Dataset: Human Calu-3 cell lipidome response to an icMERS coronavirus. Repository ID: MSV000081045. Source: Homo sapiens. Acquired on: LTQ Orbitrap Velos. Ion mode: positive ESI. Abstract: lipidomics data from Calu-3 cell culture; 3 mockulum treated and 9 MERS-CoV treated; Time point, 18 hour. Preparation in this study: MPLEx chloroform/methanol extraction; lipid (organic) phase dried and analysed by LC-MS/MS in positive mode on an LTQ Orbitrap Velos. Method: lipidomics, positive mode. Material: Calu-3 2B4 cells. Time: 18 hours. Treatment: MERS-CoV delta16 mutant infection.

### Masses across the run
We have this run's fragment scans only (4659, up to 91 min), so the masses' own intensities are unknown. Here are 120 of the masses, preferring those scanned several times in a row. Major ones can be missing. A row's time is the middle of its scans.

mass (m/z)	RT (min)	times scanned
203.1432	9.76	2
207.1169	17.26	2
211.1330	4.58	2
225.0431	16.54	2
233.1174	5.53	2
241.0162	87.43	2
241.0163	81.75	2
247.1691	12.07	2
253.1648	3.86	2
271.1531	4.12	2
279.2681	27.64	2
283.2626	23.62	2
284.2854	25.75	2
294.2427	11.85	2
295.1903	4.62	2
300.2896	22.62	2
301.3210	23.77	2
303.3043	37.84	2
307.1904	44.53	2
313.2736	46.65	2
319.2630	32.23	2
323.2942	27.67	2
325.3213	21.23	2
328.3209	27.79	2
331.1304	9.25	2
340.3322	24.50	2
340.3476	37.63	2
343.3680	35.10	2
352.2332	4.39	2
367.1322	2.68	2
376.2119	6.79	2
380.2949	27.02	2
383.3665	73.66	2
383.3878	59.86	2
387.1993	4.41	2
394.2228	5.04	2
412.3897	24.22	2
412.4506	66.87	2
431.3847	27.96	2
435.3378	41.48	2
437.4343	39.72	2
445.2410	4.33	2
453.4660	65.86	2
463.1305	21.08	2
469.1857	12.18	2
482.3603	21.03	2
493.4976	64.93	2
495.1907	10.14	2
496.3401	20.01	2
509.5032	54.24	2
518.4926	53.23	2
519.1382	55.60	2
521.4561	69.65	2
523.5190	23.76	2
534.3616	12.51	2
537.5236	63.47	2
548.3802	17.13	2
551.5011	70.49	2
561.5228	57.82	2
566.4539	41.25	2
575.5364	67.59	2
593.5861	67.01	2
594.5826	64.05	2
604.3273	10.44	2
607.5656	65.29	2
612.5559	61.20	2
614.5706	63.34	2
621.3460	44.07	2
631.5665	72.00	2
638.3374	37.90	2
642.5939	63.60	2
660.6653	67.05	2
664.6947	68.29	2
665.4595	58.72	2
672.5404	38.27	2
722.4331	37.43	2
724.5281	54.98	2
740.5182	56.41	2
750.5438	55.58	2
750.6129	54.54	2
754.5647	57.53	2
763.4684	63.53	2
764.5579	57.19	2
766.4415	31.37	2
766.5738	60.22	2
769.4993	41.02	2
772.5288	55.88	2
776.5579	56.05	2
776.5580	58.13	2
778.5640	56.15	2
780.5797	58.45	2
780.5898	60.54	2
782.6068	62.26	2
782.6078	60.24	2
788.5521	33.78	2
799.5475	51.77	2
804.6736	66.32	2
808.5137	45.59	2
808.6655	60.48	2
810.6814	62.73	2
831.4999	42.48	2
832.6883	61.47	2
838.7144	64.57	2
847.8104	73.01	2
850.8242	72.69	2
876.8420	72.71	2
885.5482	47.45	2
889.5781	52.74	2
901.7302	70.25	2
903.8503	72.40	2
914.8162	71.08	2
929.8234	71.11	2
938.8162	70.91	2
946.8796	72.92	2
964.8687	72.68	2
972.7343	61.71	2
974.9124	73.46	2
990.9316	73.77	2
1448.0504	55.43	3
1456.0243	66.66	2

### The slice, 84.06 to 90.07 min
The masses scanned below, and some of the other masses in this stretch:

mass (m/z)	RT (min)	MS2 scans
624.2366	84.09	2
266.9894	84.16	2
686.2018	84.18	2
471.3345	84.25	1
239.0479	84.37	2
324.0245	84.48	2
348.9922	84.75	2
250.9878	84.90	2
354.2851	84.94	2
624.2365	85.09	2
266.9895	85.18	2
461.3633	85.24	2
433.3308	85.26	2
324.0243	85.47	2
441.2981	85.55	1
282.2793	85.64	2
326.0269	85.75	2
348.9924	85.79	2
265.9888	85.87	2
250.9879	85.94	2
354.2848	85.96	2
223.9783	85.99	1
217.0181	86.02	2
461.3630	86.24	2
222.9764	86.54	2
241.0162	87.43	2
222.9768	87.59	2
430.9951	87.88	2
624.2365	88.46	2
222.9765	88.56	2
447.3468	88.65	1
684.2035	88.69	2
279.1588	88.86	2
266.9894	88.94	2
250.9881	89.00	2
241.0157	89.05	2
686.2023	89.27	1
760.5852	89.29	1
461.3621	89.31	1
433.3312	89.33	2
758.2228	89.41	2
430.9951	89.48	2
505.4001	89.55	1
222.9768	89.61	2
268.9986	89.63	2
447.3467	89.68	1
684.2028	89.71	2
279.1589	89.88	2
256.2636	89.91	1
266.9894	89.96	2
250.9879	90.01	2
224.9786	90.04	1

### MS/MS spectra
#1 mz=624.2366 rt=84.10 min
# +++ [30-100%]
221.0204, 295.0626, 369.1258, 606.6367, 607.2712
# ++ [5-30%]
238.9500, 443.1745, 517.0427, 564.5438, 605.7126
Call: Likely siloxane background ion. A better scan would help confirm this.

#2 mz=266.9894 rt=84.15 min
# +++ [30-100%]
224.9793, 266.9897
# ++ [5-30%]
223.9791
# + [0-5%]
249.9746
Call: Likely inorganic or metal-containing ion.

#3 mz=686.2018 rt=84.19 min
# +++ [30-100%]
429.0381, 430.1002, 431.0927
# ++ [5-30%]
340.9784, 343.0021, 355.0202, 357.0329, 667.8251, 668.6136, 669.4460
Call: Likely siloxane background ion. A better scan would help confirm this.

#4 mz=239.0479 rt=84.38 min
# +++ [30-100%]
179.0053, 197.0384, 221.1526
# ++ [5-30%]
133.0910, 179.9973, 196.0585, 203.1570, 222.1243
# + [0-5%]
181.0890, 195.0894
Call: Likely inorganic or metal-containing ion. A better scan would help confirm this.

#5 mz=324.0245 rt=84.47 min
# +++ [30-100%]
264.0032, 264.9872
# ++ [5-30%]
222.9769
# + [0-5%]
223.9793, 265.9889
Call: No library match. Ranked ion formulas (unconfirmed): C8H16KNO8P+ 0.39. Losses from the precursor: C2H4O2 to 264.0032.

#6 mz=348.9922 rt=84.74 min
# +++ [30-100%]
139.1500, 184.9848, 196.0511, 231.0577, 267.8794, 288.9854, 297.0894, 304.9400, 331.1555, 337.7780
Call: Likely inorganic or metal-containing ion.

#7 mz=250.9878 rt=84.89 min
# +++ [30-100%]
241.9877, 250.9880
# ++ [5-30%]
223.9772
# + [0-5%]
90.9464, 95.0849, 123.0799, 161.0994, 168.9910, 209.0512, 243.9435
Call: Likely inorganic or metal-containing ion.

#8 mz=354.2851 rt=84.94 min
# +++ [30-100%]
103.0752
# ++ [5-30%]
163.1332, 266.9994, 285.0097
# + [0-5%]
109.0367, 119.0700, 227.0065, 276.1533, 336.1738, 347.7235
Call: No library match. No confident formula. Small ions: 163.1332 C8H19O3+, 103.0752 C5H11O2+.

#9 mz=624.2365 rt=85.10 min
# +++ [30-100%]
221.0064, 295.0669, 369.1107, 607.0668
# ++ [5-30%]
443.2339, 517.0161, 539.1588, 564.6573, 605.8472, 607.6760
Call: Likely siloxane background ion. A better scan would help confirm this.

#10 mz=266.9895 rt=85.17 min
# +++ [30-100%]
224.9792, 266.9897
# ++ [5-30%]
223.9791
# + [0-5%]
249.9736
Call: Likely inorganic or metal-containing ion.

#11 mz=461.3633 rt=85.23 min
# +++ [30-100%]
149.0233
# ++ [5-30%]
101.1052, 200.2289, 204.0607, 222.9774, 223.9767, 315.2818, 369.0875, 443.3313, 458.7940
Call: Best ion formula, uncertain: C29H49O4+. A better scan would help confirm this.

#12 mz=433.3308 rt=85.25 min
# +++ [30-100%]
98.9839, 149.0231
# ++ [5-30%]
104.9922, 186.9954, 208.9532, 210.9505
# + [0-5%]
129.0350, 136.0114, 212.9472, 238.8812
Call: Best ion formula, uncertain: C27H45O4+. A better scan would help confirm this. Some main peaks are unassigned, so the spectrum may be mixed.

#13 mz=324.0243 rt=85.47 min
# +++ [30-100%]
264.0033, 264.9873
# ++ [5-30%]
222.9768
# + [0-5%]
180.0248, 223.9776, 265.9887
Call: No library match. Ranked ion formulas (unconfirmed): C11H12NNaO7P+ 0.28; C6H16NO10P2+ 0.11. Losses from the precursor: C2H4O2 to 264.0033.

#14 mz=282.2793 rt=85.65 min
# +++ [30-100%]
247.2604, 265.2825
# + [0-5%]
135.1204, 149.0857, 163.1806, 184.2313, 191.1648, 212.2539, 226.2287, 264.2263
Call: Best ion formula, uncertain: C18H36NO+. Some main peaks are unassigned, so the spectrum may be mixed.

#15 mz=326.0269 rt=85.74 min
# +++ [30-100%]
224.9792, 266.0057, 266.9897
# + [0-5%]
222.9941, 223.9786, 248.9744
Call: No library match. Ranked ion formulas (unconfirmed): C14H7F3NO5+ 0.36; C12H12N3O4S2+ 0.13. Losses from the precursor: C2H4O2 to 266.0057.

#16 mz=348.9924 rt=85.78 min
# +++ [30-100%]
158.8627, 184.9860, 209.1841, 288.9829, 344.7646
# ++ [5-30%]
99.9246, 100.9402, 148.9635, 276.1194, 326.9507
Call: Likely inorganic or metal-containing ion.

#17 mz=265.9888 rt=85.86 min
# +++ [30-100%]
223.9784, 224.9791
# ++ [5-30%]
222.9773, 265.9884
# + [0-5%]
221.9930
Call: Likely inorganic or metal-containing ion.

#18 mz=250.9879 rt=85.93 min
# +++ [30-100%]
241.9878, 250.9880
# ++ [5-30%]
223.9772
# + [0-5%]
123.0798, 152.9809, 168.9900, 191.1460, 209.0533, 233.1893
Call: Likely inorganic or metal-containing ion.

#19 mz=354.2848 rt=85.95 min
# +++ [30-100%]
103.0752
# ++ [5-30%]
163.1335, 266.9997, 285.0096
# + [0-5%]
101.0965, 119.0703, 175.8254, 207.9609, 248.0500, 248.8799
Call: Best ion formula, uncertain: C17H40NO6+.
Chance of each structure for C17H36O6 [M+NH4]+: CCCCOCCOCCOCOCCOCCOCCCC: 47% | none of these: 53%

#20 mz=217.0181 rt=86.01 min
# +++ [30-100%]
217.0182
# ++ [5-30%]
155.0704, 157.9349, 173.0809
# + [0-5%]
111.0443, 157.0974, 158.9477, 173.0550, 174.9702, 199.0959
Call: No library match. No confident formula. Small ions: 111.0443 C6H7O2+.

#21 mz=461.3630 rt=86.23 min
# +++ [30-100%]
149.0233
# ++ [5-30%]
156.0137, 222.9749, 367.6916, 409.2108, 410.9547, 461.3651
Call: Best ion formula, uncertain: C29H49O4+.
Chance of each structure for C29H48O4 [M+H]+: 1-O-decyl 2-O-undecyl benzene-1,2-dicarboxylate, CCCCCCCCCCCOC(=O)c1ccccc1C(=O)OCCCCCCCCCC: 17% | 1-O-decyl 2-O-(9-methyldecyl) benzene-1,2-dicarboxylate, CCCCCCCCCCOC(=O)c1ccccc1C(=O)OCCCCCCCCC(C)C: 5% | CCCCCCCCCCCCCCOC(=O)c1ccccc1C(=O)OC(C)CCC(C)C: 4% | 1-O-butyl 2-O-heptadecyl benzene-1,2-dicarboxylate, CCCCCCCCCCCCCCCCCOC(=O)c1ccccc1C(=O)OCCCC: 3% | 2-O-(8-methylnonyl) 1-O-undecyl benzene-1,2-dicarboxylate, CCCCCCCCCCCOC(=O)c1ccccc1C(=O)OCCCCCCCC(C)C: 3% | none of these: 68%

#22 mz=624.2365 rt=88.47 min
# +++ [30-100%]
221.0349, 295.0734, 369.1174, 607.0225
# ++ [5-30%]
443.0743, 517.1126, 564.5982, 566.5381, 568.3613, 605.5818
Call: Likely siloxane background ion. A better scan would help confirm this.

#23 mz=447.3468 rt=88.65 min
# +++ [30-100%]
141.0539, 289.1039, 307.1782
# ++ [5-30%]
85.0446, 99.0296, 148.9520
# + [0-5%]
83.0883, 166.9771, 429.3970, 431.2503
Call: Best ion formula, uncertain: C28H47O4+. A better scan would help confirm this. Some main peaks are unassigned, so the spectrum may be mixed.

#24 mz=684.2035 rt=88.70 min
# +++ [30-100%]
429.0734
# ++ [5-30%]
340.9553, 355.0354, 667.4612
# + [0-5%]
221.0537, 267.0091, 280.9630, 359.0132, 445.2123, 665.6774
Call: Likely siloxane background ion. A better scan would help confirm this.

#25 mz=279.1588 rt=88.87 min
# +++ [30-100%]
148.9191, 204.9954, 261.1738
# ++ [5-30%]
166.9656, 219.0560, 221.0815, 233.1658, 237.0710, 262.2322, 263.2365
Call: The ion is C16H23O4+. A better scan would help confirm this. Some main peaks are unassigned, so the spectrum may be mixed.

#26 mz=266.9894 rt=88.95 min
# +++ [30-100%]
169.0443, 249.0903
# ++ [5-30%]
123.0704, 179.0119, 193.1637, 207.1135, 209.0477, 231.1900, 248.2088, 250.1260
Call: Likely inorganic or metal-containing ion. A better scan would help confirm this.

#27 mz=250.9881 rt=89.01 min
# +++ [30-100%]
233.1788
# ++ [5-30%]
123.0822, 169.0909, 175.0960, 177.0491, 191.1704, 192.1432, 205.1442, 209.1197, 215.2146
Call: Likely inorganic or metal-containing ion. A better scan would help confirm this.

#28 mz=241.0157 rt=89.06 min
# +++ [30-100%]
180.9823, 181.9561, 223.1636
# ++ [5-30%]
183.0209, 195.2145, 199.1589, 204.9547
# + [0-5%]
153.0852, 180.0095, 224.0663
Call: Likely inorganic or metal-containing ion. A better scan would help confirm this.

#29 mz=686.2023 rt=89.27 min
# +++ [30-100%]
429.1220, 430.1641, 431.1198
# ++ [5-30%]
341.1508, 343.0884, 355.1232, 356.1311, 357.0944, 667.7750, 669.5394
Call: Likely siloxane background ion. A better scan would help confirm this.

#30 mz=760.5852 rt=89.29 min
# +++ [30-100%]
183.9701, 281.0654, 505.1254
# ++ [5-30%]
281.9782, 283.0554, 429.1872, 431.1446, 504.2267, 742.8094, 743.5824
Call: Best ion formula, uncertain: C42H83NO8P+. Some main peaks are unassigned, so the spectrum may be mixed.

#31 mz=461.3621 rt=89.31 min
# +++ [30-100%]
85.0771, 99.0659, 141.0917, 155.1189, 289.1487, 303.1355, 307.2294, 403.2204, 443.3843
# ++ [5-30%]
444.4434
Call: Best ion formula, uncertain: C29H49O4+. A better scan would help confirm this. Some main peaks are unassigned, so the spectrum may be mixed.

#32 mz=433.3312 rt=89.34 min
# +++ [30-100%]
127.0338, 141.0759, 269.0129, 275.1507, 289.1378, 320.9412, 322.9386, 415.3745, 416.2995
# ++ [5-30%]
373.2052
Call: Best ion formula, uncertain: C27H45O4+. A better scan would help confirm this. Some main peaks are unassigned, so the spectrum may be mixed.

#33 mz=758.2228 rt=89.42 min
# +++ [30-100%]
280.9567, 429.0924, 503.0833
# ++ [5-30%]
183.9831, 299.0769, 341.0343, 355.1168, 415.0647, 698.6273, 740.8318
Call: Likely siloxane background ion. A better scan would help confirm this.

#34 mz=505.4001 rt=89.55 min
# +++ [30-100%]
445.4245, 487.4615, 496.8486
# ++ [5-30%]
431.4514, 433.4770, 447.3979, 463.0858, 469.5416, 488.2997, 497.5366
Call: Best ion formula, uncertain: C30H53N2O4+. A better scan would help confirm this. Some main peaks are unassigned, so the spectrum may be mixed.

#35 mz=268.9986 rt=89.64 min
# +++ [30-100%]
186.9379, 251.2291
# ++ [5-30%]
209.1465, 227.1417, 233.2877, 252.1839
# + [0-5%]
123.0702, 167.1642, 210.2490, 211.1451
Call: Reads as salt cluster ion (C6H9O6Na4+). A better scan would help confirm this.

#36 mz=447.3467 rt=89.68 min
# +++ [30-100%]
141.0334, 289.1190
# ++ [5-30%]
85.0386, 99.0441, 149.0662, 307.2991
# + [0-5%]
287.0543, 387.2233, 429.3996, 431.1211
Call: Best ion formula, uncertain: C28H47O4+. Some main peaks are unassigned, so the spectrum may be mixed.

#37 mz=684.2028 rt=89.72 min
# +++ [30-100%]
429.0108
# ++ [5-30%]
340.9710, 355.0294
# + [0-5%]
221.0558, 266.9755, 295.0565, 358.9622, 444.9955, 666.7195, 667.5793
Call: Likely siloxane background ion. A better scan would help confirm this.

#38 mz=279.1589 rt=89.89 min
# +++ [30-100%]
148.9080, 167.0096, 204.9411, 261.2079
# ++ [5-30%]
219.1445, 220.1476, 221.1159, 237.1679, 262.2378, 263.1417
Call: The ion is C16H23O4+. A better scan would help confirm this. Some main peaks are unassigned, so the spectrum may be mixed.

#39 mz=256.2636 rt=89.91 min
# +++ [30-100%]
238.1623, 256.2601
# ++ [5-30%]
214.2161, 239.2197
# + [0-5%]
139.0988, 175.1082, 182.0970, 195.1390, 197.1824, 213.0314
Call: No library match. No confident formula. Losses from the precursor: C3H6 to 214.2161.

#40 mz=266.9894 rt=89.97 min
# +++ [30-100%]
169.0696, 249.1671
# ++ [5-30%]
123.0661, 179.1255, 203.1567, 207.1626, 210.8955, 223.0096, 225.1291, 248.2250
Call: Likely inorganic or metal-containing ion. A better scan would help confirm this.

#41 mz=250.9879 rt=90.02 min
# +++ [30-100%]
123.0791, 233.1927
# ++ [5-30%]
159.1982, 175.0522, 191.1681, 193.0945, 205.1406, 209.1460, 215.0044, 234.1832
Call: Likely inorganic or metal-containing ion. A better scan would help confirm this.

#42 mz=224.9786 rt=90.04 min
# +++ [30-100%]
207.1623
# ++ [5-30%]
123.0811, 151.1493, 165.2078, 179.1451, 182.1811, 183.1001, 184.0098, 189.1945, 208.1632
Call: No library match. No confident formula.

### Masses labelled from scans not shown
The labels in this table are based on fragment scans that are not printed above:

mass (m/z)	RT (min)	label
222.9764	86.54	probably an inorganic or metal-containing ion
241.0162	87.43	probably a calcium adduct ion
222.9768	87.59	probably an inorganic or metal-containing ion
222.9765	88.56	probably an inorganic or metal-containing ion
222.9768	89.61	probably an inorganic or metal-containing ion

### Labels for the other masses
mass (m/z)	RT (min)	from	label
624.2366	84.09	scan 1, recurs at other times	probably a siloxane background ion (perhaps background, or a peak's tail)
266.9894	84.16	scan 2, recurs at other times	probably an inorganic or metal-containing ion (perhaps background, or a peak's tail)
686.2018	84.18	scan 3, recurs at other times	probably a siloxane background ion (perhaps background, or a peak's tail)
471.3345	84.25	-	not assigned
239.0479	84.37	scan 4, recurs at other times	probably an inorganic or metal-containing ion (perhaps background, or a peak's tail)
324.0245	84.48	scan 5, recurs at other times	not assigned (perhaps background, or a peak's tail)
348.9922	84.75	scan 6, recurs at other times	probably an inorganic or metal-containing ion (perhaps background, or a peak's tail)
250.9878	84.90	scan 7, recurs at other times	probably an inorganic or metal-containing ion (perhaps background, or a peak's tail)
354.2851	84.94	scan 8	not assigned
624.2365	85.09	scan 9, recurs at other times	probably a siloxane background ion (perhaps background, or a peak's tail)
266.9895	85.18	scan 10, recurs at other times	probably an inorganic or metal-containing ion (perhaps background, or a peak's tail)
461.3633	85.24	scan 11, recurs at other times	tentatively C29H49O4+ (perhaps background, or a peak's tail)
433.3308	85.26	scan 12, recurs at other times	tentatively C27H45O4+ (the spectrum may be mixed) (perhaps background, or a peak's tail)
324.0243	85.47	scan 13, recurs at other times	not assigned (perhaps background, or a peak's tail)
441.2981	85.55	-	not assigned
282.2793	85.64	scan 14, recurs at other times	tentatively C18H36NO+ (the spectrum may be mixed) (perhaps background, or a peak's tail)
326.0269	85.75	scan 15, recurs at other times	not assigned (perhaps background, or a peak's tail)
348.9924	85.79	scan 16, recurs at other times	probably an inorganic or metal-containing ion (perhaps background, or a peak's tail)
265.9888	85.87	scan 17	probably an inorganic or metal-containing ion
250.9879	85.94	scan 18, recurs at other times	probably an inorganic or metal-containing ion (perhaps background, or a peak's tail)
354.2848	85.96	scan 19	tentatively C17H40NO6+
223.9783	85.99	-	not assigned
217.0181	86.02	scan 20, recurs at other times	not assigned (perhaps background, or a peak's tail)
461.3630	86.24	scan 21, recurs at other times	tentatively C29H49O4+ (perhaps background, or a peak's tail)
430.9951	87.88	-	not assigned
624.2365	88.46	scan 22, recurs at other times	probably a siloxane background ion (perhaps background, or a peak's tail)
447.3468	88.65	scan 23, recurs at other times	tentatively C28H47O4+ (the spectrum may be mixed) (perhaps background, or a peak's tail)
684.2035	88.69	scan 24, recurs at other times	probably a siloxane background ion (perhaps background, or a peak's tail)
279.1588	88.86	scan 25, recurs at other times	probably C16H23O4+ (the spectrum may be mixed) (perhaps background, or a peak's tail)
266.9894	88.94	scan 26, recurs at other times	probably an inorganic or metal-containing ion (perhaps background, or a peak's tail)
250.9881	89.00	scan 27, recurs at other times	probably an inorganic or metal-containing ion (perhaps background, or a peak's tail)
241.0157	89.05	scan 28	probably an inorganic or metal-containing ion
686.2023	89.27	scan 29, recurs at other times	probably a siloxane background ion (perhaps background, or a peak's tail)
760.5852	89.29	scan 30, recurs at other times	tentatively C42H83NO8P+ (the spectrum may be mixed) (perhaps background, or a peak's tail)
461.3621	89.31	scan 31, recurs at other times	tentatively C29H49O4+ (the spectrum may be mixed) (perhaps background, or a peak's tail)
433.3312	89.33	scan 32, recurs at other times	tentatively C27H45O4+ (the spectrum may be mixed) (perhaps background, or a peak's tail)
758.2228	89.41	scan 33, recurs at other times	probably a siloxane background ion (perhaps background, or a peak's tail)
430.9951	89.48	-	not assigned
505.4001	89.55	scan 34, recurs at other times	tentatively C30H53N2O4+ (the spectrum may be mixed) (perhaps background, or a peak's tail)
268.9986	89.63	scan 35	probably a salt cluster ion
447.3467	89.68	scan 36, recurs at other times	tentatively C28H47O4+ (the spectrum may be mixed) (perhaps background, or a peak's tail)
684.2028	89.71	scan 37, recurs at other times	probably a siloxane background ion (perhaps background, or a peak's tail)
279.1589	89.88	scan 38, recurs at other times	probably C16H23O4+ (the spectrum may be mixed) (perhaps background, or a peak's tail)
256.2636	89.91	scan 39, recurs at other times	not assigned (perhaps background, or a peak's tail)
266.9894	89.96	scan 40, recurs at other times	probably an inorganic or metal-containing ion (perhaps background, or a peak's tail)
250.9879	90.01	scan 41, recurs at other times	probably an inorganic or metal-containing ion (perhaps background, or a peak's tail)
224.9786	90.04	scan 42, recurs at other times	not assigned (perhaps background, or a peak's tail)